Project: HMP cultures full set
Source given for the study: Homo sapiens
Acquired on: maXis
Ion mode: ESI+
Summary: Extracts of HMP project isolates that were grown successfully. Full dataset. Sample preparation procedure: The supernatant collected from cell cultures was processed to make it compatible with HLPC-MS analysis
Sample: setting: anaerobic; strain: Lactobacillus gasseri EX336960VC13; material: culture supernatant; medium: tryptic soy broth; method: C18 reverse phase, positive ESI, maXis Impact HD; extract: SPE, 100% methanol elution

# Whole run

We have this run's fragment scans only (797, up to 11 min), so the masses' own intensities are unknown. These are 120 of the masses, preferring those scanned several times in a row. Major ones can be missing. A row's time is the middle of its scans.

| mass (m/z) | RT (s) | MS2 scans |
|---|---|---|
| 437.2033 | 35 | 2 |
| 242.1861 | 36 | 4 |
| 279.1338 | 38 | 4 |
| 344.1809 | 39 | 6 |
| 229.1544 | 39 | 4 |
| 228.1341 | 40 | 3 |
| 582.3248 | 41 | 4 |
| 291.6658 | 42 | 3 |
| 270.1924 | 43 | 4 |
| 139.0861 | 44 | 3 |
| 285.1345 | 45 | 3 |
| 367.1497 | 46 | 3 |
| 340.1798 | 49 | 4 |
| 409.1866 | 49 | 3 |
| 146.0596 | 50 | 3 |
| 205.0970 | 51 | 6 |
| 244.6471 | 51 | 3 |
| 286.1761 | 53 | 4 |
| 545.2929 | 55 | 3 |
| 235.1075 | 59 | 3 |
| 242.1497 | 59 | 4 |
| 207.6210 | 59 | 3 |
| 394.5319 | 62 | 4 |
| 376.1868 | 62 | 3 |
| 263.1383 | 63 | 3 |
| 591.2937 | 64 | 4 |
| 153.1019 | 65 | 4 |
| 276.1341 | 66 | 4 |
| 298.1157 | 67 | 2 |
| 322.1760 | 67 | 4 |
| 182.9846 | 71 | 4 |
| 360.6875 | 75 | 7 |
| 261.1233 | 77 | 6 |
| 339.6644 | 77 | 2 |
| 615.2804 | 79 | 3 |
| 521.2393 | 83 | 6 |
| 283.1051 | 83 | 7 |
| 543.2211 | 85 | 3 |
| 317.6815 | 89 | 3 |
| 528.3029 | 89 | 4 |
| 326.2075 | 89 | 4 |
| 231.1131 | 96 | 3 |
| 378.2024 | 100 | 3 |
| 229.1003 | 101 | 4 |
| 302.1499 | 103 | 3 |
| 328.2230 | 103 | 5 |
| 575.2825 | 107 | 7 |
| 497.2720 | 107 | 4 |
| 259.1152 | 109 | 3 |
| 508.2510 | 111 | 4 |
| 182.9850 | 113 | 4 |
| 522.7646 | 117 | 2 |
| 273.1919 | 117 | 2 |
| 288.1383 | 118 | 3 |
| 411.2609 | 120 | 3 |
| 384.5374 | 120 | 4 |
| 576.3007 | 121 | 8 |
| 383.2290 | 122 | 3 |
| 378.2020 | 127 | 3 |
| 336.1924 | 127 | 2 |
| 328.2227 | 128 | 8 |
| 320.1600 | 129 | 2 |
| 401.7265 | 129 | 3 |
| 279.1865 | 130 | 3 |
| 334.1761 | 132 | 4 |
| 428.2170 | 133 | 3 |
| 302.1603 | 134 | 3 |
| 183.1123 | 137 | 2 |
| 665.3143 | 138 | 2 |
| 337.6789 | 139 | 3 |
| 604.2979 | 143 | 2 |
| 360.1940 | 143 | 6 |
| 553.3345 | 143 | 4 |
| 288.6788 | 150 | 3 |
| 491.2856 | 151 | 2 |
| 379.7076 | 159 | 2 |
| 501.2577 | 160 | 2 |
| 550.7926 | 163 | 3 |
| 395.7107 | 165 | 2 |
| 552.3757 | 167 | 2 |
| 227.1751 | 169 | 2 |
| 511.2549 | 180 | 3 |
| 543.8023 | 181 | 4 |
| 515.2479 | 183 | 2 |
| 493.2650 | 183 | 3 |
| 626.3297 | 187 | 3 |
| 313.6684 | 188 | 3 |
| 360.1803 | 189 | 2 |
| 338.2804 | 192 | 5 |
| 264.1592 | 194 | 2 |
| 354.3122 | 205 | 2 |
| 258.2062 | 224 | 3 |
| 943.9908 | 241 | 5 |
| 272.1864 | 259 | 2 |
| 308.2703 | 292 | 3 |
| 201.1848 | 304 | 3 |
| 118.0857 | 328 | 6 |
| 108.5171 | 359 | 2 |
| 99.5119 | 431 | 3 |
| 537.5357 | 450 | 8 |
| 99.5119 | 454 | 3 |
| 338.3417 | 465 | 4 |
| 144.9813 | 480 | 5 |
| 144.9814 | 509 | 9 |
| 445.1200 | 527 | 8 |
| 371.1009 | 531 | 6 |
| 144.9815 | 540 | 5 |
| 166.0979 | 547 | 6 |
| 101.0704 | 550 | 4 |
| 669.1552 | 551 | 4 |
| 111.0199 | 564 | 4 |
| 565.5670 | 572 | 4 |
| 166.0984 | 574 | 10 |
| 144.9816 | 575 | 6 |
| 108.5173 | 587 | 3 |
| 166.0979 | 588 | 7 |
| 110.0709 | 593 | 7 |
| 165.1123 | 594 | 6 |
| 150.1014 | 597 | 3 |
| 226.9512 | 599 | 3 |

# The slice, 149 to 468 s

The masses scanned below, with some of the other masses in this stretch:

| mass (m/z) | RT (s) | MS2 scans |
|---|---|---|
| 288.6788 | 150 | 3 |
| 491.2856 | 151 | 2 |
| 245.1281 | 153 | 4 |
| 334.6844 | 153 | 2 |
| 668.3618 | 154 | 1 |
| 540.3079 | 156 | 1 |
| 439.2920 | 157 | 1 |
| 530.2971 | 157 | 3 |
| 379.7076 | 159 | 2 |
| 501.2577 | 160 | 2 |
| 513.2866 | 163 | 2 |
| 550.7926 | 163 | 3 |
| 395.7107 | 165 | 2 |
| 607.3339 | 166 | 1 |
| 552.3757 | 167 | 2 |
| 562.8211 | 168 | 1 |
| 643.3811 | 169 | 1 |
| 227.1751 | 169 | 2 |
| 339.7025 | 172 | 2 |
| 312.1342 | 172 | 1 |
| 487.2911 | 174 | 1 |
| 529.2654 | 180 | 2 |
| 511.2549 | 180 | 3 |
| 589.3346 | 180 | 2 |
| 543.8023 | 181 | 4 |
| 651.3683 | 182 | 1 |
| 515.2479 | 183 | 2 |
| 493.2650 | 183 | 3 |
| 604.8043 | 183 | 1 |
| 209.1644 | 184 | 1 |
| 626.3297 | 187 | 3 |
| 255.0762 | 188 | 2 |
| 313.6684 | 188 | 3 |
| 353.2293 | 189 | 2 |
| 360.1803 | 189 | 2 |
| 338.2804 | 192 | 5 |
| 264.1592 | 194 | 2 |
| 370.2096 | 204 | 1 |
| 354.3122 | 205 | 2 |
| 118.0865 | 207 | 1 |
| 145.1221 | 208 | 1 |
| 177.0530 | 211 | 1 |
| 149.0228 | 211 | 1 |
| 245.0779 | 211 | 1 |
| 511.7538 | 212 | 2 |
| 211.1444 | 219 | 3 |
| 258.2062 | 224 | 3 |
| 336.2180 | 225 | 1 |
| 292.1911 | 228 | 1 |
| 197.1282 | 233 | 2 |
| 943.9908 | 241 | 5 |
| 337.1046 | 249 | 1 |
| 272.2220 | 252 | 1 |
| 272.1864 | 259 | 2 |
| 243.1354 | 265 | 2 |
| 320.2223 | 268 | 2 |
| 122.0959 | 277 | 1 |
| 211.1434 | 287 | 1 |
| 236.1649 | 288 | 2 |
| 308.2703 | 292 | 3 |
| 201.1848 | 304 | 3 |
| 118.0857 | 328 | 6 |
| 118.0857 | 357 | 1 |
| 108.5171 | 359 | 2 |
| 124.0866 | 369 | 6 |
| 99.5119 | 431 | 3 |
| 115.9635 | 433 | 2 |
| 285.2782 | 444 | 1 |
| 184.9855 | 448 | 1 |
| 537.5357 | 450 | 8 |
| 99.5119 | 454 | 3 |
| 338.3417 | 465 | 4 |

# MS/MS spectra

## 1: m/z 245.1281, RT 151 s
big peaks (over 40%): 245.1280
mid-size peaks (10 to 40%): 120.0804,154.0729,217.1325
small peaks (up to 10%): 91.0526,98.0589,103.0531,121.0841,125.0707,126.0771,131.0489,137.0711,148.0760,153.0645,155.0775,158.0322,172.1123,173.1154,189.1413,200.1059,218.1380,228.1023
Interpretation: Ion formula C14H17N2O2+; adduct and structure open. (p = 1.00).
Peak assignments:
m/z 98.0589 C5H8NO+
m/z 103.0531 C8H7+
m/z 120.0804 C8H10N+
m/z 125.0707 C6H9N2O+
m/z 131.0489 C9H7O+
m/z 148.0760 C9H10NO+ (loss of C5H7NO)
m/z 153.0645 C7H9N2O2+ (loss of C7H8)
m/z 154.0729 C7H10N2O2+•
m/z 172.1123 C12H14N+ (loss of C2H3NO2)
m/z 217.1325 C13H17N2O+ (loss of CO)
m/z 245.1280 precursor

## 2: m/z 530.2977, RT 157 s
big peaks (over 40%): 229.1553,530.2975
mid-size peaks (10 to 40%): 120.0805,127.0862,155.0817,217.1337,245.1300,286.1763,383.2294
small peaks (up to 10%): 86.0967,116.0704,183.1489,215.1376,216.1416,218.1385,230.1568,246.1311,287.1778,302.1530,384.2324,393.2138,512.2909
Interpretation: Ion C27H40N5O6+, likely [M+H]+ of C27H39N5O6; structure open. (p = 0.99).
Peak assignments:
m/z 86.0967 C5H12N+
m/z 116.0704 C5H10NO2+
m/z 120.0805 C8H10N+
m/z 127.0862 C6H11N2O+
m/z 155.0817 C7H11N2O2+
m/z 183.1489 C10H19N2O+
m/z 215.1376 C10H19N2O3+
m/z 217.1337 C13H17N2O+
m/z 229.1553 C11H21N2O3+
m/z 245.1300 C19H17+
m/z 286.1763 C13H24N3O4+
m/z 530.2975 precursor

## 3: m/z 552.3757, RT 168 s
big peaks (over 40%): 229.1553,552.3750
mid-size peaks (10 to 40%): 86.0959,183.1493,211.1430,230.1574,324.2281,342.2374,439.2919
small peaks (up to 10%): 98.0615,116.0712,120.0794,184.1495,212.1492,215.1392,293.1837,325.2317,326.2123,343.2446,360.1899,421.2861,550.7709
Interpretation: Ion C28H50N5O6+, likely [M+H]+ of C28H49N5O6; structure open. (p = 0.96).
Possible structures for C28H49N5O6 [M+H]+ (probability):
33% CC(C)CC(N)C(=O)N1CCCC1C(=O)NC(CC(C)C)C(=O)N1CCCC1C(=O)NC(CC(C)C)C(=O)O
10% CCC(C)C(N)C(=O)N1CCCC1C(=O)NC(C(=O)N1CCCC1C(=O)NC(C(=O)O)C(C)CC)C(C)CC (in silico)
57% none of these
Peak assignments:
m/z 86.0959 C5H12N+
m/z 116.0712 C5H10NO2+
m/z 183.1493 C10H19N2O+
m/z 211.1430 C11H19N2O2+
m/z 229.1553 C11H21N2O3+
m/z 324.2281 C17H30N3O3+
m/z 342.2374 C17H32N3O4+
m/z 552.3750 precursor

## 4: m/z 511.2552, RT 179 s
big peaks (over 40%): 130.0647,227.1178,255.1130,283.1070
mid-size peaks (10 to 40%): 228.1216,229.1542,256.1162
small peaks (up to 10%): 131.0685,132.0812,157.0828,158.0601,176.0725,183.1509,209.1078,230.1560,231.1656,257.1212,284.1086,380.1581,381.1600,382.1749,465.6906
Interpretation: Ion C27H35N4O6+, likely [M+H]+ of C27H34N4O6; structure open. (p = 0.95).
Peak assignments:
m/z 130.0647 C9H8N+
m/z 227.1178 C14H15N2O+
m/z 229.1542 C11H21N2O3+
m/z 255.1130 C15H15N2O2+
m/z 283.1070 C16H15N2O3+
m/z 380.1581 C21H22N3O4+

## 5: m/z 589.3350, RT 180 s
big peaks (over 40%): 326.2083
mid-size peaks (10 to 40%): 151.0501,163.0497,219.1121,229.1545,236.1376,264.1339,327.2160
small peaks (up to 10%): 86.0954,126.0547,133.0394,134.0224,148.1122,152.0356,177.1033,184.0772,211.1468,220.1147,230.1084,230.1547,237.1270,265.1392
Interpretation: Ion C29H45N6O7+, likely [M+H]+ of C29H44N6O7; structure open. (p = 0.93).
Peak assignments:
m/z 86.0954 C5H12N+
m/z 133.0394 C7H5N2O+
m/z 134.0224 C7H4NO2+
m/z 151.0501 C7H7N2O2+
m/z 163.0497 C8H7N2O2+
m/z 219.1121 C12H15N2O2+
m/z 229.1545 C11H21N2O3+
m/z 236.1376 C12H18N3O2+
m/z 237.1270 C17H17O+
m/z 264.1339 C13H18N3O3+

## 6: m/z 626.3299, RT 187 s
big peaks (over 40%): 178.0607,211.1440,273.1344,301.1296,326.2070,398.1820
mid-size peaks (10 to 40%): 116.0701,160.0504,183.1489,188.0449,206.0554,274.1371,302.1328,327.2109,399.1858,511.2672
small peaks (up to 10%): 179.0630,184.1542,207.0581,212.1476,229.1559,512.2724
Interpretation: Ion C31H44N7O7+, likely [M+H]+ of C31H43N7O7; structure open. (p = 0.96).
Peak assignments:
m/z 116.0701 C5H10NO2+
m/z 160.0504 C8H6N3O+
m/z 178.0607 C8H8N3O2+
m/z 183.1489 C10H19N2O+
m/z 188.0449 C9H6N3O2+
m/z 206.0554 C9H8N3O3+
m/z 211.1440 C11H19N2O2+
m/z 398.1820 C20H24N5O4+

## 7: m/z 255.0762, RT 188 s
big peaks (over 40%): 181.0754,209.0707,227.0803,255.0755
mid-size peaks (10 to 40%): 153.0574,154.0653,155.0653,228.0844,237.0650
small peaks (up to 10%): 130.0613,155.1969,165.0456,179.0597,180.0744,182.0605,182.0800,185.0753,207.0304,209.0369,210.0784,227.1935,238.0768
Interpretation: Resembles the [M+H]+ spectrum of 11-Hydroxycanthin-6-one (O=c1cccc2c1c1cc[nH]c3ccc(=O)n2c31, m/z 237.0659); the precursor differs by +H2O. Ion formula C14H11N2O3+. The link is tentative.
Peak assignments:
m/z 153.0574 C11H7N+•
m/z 154.0653 C11H8N+
m/z 179.0597 C12H7N2+ (loss of C2H4O3)
m/z 181.0754 C12H9N2+ (loss of C2H2O3)
m/z 182.0605 C12H8NO+ (loss of C2H3NO2)
m/z 209.0707 C13H9N2O+ (loss of CH2O2)
m/z 227.0803 C13H11N2O2+ (loss of CO)
m/z 237.0650 C14H9N2O2+ (loss of H2O)
m/z 255.0755 precursor

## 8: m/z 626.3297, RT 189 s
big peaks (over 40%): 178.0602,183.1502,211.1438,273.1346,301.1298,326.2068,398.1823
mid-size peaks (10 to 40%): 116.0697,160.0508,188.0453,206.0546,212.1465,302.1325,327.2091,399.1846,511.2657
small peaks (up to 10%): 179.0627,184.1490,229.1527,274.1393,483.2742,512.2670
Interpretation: Ion C31H44N7O7+, likely [M+H]+ of C31H43N7O7; structure open. (p = 0.96).
Peak assignments:
m/z 116.0697 C5H10NO2+
m/z 160.0508 C8H6N3O+
m/z 178.0602 C8H8N3O2+
m/z 188.0453 C9H6N3O2+
m/z 206.0546 C9H8N3O3+
m/z 211.1438 C11H19N2O2+
m/z 273.1346 C14H17N4O2+
m/z 301.1298 C15H17N4O3+
m/z 398.1823 C20H24N5O4+

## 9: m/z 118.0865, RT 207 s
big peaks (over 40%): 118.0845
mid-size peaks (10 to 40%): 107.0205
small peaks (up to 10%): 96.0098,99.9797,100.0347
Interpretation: Ion formula C5H12NO2+; adduct and structure open.

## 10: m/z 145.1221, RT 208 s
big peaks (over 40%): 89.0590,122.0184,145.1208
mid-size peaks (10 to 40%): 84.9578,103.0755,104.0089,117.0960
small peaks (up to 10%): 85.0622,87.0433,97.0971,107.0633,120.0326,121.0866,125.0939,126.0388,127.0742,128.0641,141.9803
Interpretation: Tentatively octanoate, CCCCCCCC(=O)O (C8H16O2, [M+H]+).

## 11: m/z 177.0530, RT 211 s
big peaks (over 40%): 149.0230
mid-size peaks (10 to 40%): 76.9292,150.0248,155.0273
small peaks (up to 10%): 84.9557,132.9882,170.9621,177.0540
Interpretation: Ion formula C10H9O3+; adduct and structure open. This scan alone may not settle the call. (p = 0.91).
Possible structures for C10H10O4 [M+H-H2O]+ (probability):
29% Monoethyl phthalate, CCOC(=O)c1ccccc1C(=O)O
71% none of these
Peak assignments:
m/z 149.0230 C8H5O3+ (loss of C2H4)
m/z 177.0540 precursor

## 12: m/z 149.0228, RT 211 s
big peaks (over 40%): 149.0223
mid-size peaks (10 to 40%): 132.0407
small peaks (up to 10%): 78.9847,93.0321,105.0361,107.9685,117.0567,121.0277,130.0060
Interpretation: Ion formula C8H5O3+; adduct and structure open.

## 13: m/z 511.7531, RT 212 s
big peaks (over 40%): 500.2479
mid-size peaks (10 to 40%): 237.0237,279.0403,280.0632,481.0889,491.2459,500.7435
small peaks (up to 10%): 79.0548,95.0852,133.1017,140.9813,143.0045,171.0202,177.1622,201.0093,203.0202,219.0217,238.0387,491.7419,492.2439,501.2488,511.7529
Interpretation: Low-mass fragments fit 133.1017 C10H13+, 95.0852 C7H11+, 79.0548 C6H7+. No confident formula. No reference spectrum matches.

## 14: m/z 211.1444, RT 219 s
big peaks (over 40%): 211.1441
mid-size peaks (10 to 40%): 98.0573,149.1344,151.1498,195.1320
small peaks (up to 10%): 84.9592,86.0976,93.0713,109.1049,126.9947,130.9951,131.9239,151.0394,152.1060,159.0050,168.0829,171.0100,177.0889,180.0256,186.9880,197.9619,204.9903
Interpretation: Ion formula C11H19N2O2+; adduct and structure open. This scan alone may not settle the call.

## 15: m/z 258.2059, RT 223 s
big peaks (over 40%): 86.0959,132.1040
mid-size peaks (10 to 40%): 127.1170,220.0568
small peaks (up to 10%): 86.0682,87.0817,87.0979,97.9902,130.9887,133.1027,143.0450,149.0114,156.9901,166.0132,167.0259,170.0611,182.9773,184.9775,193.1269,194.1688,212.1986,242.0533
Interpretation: Ion formula C14H28NO3+; adduct and structure open. This scan alone may not settle the call. Some main peaks are unassigned, so the spectrum may be mixed.

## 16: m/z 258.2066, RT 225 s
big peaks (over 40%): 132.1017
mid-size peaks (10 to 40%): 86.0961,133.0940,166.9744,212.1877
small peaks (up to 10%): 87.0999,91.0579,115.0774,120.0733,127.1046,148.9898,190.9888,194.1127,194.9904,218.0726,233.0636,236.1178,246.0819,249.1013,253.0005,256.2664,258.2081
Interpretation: Ion C14H28NO3+, likely [M+H]+ of C14H27NO3; structure open. (p = 0.98).
Possible structures for C14H27NO3 [M+H]+ (probability):
42% Leu-C8:0, CCCCCCCC(=O)NC(CC(C)C)C(=O)O
4% 3-methyl-2-(octanoylamino)pentanoic acid, CCCCCCCC(=O)NC(C(=O)O)C(C)CC (in silico)
54% none of these
Peak assignments:
m/z 86.0961 C5H12N+
m/z 132.1017 C6H14NO2+
m/z 258.2081 precursor

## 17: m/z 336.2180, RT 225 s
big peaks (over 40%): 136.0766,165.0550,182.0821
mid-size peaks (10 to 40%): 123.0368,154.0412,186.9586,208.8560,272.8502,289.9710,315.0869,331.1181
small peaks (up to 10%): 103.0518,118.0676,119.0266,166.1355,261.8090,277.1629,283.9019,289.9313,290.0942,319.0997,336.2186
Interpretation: Ion formula C19H30NO4+; adduct and structure open.

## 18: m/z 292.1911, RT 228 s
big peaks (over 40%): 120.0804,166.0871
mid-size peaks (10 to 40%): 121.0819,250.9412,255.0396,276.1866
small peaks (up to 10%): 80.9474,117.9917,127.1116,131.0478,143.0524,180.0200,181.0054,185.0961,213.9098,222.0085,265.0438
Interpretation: Ion formula C17H26NO3+; adduct and structure open. This scan alone may not settle the call.

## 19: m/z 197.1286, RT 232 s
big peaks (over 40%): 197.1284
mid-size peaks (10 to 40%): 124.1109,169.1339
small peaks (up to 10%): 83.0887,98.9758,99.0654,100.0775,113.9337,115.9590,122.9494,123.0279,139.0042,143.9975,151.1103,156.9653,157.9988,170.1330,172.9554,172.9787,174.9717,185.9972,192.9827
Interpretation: Tentative composition C10H17N2O2+.

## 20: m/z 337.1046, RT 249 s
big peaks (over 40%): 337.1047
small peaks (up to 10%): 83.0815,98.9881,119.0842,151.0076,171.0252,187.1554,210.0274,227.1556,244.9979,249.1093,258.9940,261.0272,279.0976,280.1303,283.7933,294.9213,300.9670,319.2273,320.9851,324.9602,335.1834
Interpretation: Ion formula C18H18NaO5+; adduct and structure open. Another ion of the same compound would help confirm this.

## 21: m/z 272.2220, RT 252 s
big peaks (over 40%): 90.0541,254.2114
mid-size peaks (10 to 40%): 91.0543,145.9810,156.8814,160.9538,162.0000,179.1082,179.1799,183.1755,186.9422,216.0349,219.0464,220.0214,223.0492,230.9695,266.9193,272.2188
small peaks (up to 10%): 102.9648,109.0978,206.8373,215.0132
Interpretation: Ion C15H30NO3+, likely [M+H]+ of C15H29NO3; structure open. (p = 0.83).
Possible structures for C15H29NO3 [M+H]+ (probability):
19% 3-(dodecanoylamino)propanoic acid, CCCCCCCCCCCC(=O)NCCC(=O)O
5% N-Dodecanoyl-N-methylglycine, CCCCCCCCCCCC(=O)N(C)CC(=O)O
4% 2-(dodecanoylamino)propanoic acid, CCCCCCCCCCCC(=O)NC(C)C(=O)O
72% none of these
Peak assignments:
m/z 90.0541 C3H8NO2+
m/z 91.0543 C7H7+
m/z 179.1799 C13H23+ (loss of C2H7NO3)
m/z 254.2114 C15H28NO2+ (loss of H2O)
m/z 272.2188 precursor

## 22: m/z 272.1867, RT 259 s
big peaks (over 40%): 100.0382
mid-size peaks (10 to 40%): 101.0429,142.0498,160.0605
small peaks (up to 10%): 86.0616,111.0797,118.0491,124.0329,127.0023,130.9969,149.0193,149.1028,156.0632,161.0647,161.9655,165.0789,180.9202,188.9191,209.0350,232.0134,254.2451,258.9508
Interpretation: Ion C14H26NO4+, likely [M+H]+ of C14H25NO4; structure open. This scan alone may not settle the call. (p = 0.74).
Peak assignments:
m/z 100.0382 C4H6NO2+
m/z 111.0797 C7H11O+
m/z 118.0491 C4H8NO3+
m/z 127.0023 C5H3O4+
m/z 142.0498 C6H8NO3+
m/z 160.0605 C6H10NO4+

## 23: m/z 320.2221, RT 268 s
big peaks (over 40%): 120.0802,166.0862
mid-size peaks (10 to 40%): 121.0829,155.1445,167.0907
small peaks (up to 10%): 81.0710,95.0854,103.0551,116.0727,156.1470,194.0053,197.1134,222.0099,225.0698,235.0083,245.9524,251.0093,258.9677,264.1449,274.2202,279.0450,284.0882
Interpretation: [M+H]+ of C19H29NO3; probably Phe-C10:0, CCCCCCCCCC(=O)NC(Cc1ccccc1)C(=O)O or a near isomer. This scan alone may not settle the call. (p = 0.75).
Possible structures for C19H29NO3 [M+H]+ (probability):
47% Phe-C10:0, CCCCCCCCCC(=O)NC(Cc1ccccc1)C(=O)O
9% 2-(3,7-dimethyloctanoylamino)-3-phenylpropanoic acid, CC(C)CCCC(C)CC(=O)NC(Cc1ccccc1)C(=O)O
44% none of these
Peak assignments:
m/z 95.0854 C7H11+
m/z 103.0551 C8H7+
m/z 120.0802 C8H10N+
m/z 166.0862 C9H12NO2+

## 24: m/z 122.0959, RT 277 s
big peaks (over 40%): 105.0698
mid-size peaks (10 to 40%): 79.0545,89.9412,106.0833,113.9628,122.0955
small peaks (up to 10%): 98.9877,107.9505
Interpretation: Ion formula C8H12N+; adduct and structure open. (p = 0.98).
Peak assignments:
m/z 79.0545 C6H7+ (loss of C2H5N)
m/z 105.0698 C8H9+ (loss of NH3)
m/z 122.0955 precursor

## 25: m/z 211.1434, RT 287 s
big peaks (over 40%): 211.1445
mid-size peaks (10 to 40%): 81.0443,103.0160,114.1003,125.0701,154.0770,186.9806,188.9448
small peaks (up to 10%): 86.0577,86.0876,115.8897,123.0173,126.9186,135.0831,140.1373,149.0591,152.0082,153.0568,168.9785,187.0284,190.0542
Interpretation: Ion formula C11H19N2O2+; adduct and structure open. This scan alone may not settle the call.

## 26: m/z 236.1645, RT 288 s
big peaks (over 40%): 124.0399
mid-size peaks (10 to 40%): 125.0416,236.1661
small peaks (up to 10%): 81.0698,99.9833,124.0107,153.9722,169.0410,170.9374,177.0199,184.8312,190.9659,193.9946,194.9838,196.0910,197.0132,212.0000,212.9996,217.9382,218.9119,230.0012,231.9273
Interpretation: Ion formula C14H22NO2+; adduct and structure open. (p = 0.91).
Possible structures for C14H21NO2 [M+H]+ (probability):
11% octyl pyridine-4-carboxylate, CCCCCCCCOC(=O)c1ccncc1
9% 2-methyl-heptyl isonicotinate, CCCCCC(C)COC(=O)c1ccncc1
80% none of these
Peak assignments:
m/z 81.0698 C6H9+
m/z 124.0399 C6H6NO2+
m/z 236.1661 precursor

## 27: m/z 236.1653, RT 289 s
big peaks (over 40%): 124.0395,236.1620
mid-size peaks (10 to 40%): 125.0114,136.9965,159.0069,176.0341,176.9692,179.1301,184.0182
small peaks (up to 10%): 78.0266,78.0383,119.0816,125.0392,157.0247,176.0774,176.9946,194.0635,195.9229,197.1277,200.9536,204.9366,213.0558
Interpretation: Tentative composition C14H22NO2+. (p = 0.59).
Possible structures for C14H21NO2 [M+H]+ (probability):
8% 2-methyl-heptyl isonicotinate, CCCCCC(C)COC(=O)c1ccncc1
5% 6-methylheptyl pyridine-3-carboxylate, CC(C)CCCCCOC(=O)c1cccnc1
5% octyl pyridine-4-carboxylate, CCCCCCCCOC(=O)c1ccncc1
82% none of these
Peak assignments:
m/z 124.0395 C6H6NO2+
m/z 179.1301 C11H17NO+•
m/z 236.1620 precursor

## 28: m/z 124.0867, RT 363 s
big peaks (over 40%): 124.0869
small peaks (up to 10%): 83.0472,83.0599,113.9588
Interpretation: Ion formula C6H10N3+; adduct and structure open. (p = 0.98).
Peak assignments:
m/z 83.0599 C4H7N2+ (loss of C2H3N)
m/z 124.0869 precursor

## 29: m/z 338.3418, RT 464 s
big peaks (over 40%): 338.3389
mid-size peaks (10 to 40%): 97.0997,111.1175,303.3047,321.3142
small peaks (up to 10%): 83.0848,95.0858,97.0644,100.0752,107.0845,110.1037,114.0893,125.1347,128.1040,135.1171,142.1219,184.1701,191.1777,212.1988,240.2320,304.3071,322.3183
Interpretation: Ion C22H44NO+, likely [M+H]+ of C22H43NO; structure open. (p = 0.92). Class: Fatty Acyls.
Peak assignments:
m/z 83.0848 C6H11+
m/z 95.0858 C7H11+
m/z 97.0644 C6H9O+
m/z 97.0997 C7H13+
m/z 100.0752 C5H10NO+
m/z 107.0845 C8H11+
m/z 111.1175 C8H15+
m/z 135.1171 C10H15+
m/z 142.1219 C8H16NO+
m/z 184.1701 C11H22NO+
m/z 212.1988 C13H26NO+
m/z 240.2320 C15H30NO+ (loss of C7H14)
m/z 303.3047 C22H39+ (loss of H2O + NH3)
m/z 321.3142 C22H41O+ (loss of NH3)
m/z 338.3389 precursor

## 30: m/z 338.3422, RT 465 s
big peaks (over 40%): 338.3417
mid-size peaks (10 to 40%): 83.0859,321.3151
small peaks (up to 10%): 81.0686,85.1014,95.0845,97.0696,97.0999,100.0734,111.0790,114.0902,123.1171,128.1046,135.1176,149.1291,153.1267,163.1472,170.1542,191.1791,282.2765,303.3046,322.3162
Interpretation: Ion C22H44NO+, likely [M+H]+ of C22H43NO; structure open. (p = 0.95).
Peak assignments:
m/z 81.0686 C6H9+
m/z 83.0859 C6H11+
m/z 85.1014 C6H13+
m/z 95.0845 C7H11+
m/z 97.0999 C7H13+
m/z 111.0790 C7H11O+
m/z 114.0902 C6H12NO+
m/z 123.1171 C9H15+
m/z 135.1176 C10H15+
m/z 153.1267 C10H17O+
m/z 163.1472 C12H19+
m/z 170.1542 C10H20NO+
m/z 282.2765 C18H36NO+ (loss of C4H8)
m/z 303.3046 C22H39+ (loss of H2O + NH3)
m/z 321.3151 C22H41O+ (loss of NH3)
m/z 338.3417 precursor

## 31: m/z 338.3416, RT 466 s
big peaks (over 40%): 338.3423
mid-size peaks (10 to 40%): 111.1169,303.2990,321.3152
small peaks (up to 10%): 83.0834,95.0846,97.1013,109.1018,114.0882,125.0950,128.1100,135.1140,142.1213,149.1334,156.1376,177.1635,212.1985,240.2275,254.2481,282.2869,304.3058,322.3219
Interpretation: Ion C22H44NO+, likely [M+H]+ of C22H43NO; structure open. (p = 0.95).
Peak assignments:
m/z 95.0846 C7H11+
m/z 97.1013 C7H13+
m/z 109.1018 C8H13+
m/z 111.1169 C8H15+
m/z 125.0950 C8H13O+
m/z 142.1213 C8H16NO+
m/z 156.1376 C9H18NO+
m/z 177.1635 C13H21+
m/z 254.2481 C16H32NO+ (loss of C6H12)
m/z 321.3152 C22H41O+ (loss of NH3)
m/z 338.3423 precursor

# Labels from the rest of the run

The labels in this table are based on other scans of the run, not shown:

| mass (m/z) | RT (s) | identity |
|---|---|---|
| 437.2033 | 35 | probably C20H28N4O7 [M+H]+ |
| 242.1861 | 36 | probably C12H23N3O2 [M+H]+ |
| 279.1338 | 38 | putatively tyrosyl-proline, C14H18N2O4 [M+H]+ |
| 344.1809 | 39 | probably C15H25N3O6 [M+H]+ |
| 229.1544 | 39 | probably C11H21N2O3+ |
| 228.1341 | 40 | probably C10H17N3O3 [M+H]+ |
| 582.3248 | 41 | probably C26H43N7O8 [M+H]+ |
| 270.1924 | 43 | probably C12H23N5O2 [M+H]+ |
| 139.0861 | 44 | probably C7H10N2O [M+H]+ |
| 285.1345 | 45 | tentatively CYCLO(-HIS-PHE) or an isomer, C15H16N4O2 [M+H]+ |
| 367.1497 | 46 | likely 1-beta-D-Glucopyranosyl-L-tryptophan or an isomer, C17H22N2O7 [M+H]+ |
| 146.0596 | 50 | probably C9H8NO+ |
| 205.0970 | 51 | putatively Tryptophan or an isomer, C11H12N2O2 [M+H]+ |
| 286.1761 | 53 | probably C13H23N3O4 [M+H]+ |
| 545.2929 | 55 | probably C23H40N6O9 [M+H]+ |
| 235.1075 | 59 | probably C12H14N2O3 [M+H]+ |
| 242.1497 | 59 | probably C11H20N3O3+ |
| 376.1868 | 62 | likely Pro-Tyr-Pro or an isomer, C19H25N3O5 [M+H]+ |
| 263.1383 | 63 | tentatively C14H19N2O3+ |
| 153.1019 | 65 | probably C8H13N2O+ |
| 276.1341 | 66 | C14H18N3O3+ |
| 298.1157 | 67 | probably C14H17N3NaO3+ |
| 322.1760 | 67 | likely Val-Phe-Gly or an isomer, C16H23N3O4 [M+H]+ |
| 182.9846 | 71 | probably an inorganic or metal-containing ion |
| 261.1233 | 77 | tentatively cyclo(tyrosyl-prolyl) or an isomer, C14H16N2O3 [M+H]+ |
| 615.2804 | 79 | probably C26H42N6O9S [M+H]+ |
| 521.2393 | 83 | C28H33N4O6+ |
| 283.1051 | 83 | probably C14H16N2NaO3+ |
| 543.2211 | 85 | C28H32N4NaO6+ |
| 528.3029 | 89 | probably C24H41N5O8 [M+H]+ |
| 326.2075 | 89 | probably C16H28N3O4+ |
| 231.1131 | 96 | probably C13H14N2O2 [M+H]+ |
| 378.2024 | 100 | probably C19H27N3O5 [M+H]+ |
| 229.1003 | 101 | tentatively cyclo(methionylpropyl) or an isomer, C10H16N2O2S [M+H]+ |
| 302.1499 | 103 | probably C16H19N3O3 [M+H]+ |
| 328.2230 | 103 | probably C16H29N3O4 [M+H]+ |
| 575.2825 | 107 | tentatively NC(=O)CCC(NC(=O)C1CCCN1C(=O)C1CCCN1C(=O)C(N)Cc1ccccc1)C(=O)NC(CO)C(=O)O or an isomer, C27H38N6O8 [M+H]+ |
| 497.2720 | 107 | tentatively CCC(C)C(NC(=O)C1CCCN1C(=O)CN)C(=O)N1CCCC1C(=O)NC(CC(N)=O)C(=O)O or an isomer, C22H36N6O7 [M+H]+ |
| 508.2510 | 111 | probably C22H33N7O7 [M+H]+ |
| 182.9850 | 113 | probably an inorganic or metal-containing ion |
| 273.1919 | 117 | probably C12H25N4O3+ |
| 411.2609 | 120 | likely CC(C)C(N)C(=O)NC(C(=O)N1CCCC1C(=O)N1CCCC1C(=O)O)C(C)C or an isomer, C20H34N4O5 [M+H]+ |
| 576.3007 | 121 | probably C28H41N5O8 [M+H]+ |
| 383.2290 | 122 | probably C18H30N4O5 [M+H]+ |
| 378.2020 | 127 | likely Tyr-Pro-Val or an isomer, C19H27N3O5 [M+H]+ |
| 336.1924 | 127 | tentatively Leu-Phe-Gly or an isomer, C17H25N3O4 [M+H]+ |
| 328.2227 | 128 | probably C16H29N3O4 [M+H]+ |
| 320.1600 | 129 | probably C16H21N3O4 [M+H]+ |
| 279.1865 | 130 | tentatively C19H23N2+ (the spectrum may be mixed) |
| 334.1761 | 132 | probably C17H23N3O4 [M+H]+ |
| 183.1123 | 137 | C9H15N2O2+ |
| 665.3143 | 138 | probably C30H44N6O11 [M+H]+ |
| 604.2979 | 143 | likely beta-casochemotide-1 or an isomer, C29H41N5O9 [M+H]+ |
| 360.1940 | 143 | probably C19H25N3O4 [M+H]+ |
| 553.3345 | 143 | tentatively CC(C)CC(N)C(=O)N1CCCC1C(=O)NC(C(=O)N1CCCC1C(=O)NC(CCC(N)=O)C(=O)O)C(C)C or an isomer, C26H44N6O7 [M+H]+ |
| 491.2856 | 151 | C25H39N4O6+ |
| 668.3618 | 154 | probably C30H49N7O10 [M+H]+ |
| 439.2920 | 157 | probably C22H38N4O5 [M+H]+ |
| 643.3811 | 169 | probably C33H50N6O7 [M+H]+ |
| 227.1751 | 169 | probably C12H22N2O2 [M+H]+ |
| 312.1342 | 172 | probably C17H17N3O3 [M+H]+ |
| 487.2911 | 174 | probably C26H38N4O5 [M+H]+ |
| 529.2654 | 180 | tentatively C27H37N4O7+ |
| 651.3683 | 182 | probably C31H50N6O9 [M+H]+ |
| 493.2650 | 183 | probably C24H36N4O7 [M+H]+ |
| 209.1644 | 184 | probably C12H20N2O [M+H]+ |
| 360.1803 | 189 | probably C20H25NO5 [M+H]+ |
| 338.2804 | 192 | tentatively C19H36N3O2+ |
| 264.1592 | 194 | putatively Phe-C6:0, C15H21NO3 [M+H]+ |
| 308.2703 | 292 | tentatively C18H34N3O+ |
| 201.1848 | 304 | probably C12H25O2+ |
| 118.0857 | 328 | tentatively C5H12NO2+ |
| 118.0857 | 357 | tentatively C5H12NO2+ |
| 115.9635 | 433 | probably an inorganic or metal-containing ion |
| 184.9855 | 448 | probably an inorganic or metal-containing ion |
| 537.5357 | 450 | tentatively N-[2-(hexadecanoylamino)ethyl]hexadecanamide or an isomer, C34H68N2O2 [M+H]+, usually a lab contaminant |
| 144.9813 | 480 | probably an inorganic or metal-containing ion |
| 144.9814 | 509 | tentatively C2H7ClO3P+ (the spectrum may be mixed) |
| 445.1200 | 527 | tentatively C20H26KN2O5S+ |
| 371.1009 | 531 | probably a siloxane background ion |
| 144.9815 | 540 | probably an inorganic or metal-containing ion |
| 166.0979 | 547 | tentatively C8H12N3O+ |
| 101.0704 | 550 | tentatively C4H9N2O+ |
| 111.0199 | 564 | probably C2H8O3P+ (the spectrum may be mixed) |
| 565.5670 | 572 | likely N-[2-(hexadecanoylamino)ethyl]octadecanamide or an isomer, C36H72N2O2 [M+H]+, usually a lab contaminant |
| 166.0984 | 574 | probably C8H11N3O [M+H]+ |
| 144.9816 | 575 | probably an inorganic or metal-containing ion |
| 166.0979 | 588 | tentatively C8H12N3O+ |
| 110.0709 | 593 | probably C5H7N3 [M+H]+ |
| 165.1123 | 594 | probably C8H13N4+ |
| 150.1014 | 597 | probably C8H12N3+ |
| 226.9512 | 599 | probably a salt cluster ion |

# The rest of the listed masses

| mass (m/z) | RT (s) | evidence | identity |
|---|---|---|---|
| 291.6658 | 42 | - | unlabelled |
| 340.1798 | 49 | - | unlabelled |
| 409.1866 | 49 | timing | probably [2M+H]+ of the molecule that gives 205.0970 (putatively Tryptophan or an isomer) |
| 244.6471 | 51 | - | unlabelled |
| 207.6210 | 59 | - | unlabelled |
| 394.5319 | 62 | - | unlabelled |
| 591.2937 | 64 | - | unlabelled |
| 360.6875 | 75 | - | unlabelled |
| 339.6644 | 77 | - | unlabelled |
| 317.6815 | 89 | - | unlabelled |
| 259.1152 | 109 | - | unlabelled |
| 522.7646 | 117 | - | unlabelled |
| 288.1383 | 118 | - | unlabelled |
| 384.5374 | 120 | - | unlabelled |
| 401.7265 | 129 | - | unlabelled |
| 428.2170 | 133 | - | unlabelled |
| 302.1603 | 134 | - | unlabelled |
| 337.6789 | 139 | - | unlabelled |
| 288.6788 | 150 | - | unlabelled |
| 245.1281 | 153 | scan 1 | C14H17N2O2+ |
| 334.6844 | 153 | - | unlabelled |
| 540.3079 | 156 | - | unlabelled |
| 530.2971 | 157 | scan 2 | probably C27H39N5O6 [M+H]+ |
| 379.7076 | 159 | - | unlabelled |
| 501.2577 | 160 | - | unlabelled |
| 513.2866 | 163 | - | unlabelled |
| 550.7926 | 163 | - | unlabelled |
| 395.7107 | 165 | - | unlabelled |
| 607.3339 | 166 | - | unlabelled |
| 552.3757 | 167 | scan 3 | probably C28H49N5O6 [M+H]+ |
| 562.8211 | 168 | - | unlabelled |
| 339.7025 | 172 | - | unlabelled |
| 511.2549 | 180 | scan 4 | probably C27H34N4O6 [M+H]+ |
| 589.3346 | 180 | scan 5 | probably C29H44N6O7 [M+H]+ |
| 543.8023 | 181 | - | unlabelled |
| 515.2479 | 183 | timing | probably [M+Na]+ of the molecule that gives 493.2650 (C24H36N4O7) |
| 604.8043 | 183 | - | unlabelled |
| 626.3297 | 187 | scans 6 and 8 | probably C31H43N7O7 [M+H]+ |
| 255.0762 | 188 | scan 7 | C14H11N2O3+ |
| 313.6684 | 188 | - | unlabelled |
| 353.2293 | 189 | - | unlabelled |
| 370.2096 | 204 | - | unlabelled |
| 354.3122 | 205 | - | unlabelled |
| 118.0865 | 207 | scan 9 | probably C5H12NO2+ |
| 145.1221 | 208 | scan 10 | tentatively octanoate, C8H16O2 [M+H]+ |
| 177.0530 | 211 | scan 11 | probably C10H9O3+ |
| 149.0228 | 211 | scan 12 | probably C8H5O3+ |
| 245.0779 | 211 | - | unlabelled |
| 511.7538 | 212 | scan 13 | unlabelled |
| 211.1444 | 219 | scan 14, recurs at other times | probably C11H19N2O2+ (perhaps background, or a peak's tail) |
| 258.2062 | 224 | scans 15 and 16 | probably C14H27NO3 [M+H]+ |
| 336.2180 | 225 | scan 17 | probably C19H30NO4+ |
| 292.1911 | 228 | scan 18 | probably C17H26NO3+ |
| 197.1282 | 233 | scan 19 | tentatively C10H17N2O2+ |
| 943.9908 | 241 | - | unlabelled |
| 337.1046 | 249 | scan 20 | probably C18H18NaO5+ |
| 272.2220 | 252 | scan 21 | probably C15H29NO3 [M+H]+ |
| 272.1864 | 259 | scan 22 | probably C14H25NO4 [M+H]+ |
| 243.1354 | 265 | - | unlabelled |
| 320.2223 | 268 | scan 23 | likely Phe-C10:0 or an isomer, C19H29NO3 [M+H]+ |
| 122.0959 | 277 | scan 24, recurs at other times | C8H12N+ (perhaps background, or a peak's tail) |
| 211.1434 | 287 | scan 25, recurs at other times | probably C11H19N2O2+ (perhaps background, or a peak's tail) |
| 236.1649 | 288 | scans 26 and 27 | C14H22NO2+ |
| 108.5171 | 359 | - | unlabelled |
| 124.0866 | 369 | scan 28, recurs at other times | C6H10N3+ (perhaps background, or a peak's tail) |
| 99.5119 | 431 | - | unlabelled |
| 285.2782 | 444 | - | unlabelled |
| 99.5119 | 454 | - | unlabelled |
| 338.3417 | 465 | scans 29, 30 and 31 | probably C22H43NO [M+H]+ |
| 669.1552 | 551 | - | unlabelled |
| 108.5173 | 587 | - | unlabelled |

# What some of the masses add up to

- At 51 s, 2 masses probably come from one molecule, putatively Tryptophan or an isomer (C11H12N2O2): 205.0970 [M+H]+ and 409.1866 [2M+H]+.
- At 183 s, 2 masses probably come from one molecule, C24H36N4O7: 493.2650 [M+H]+ and 515.2479 [M+Na]+.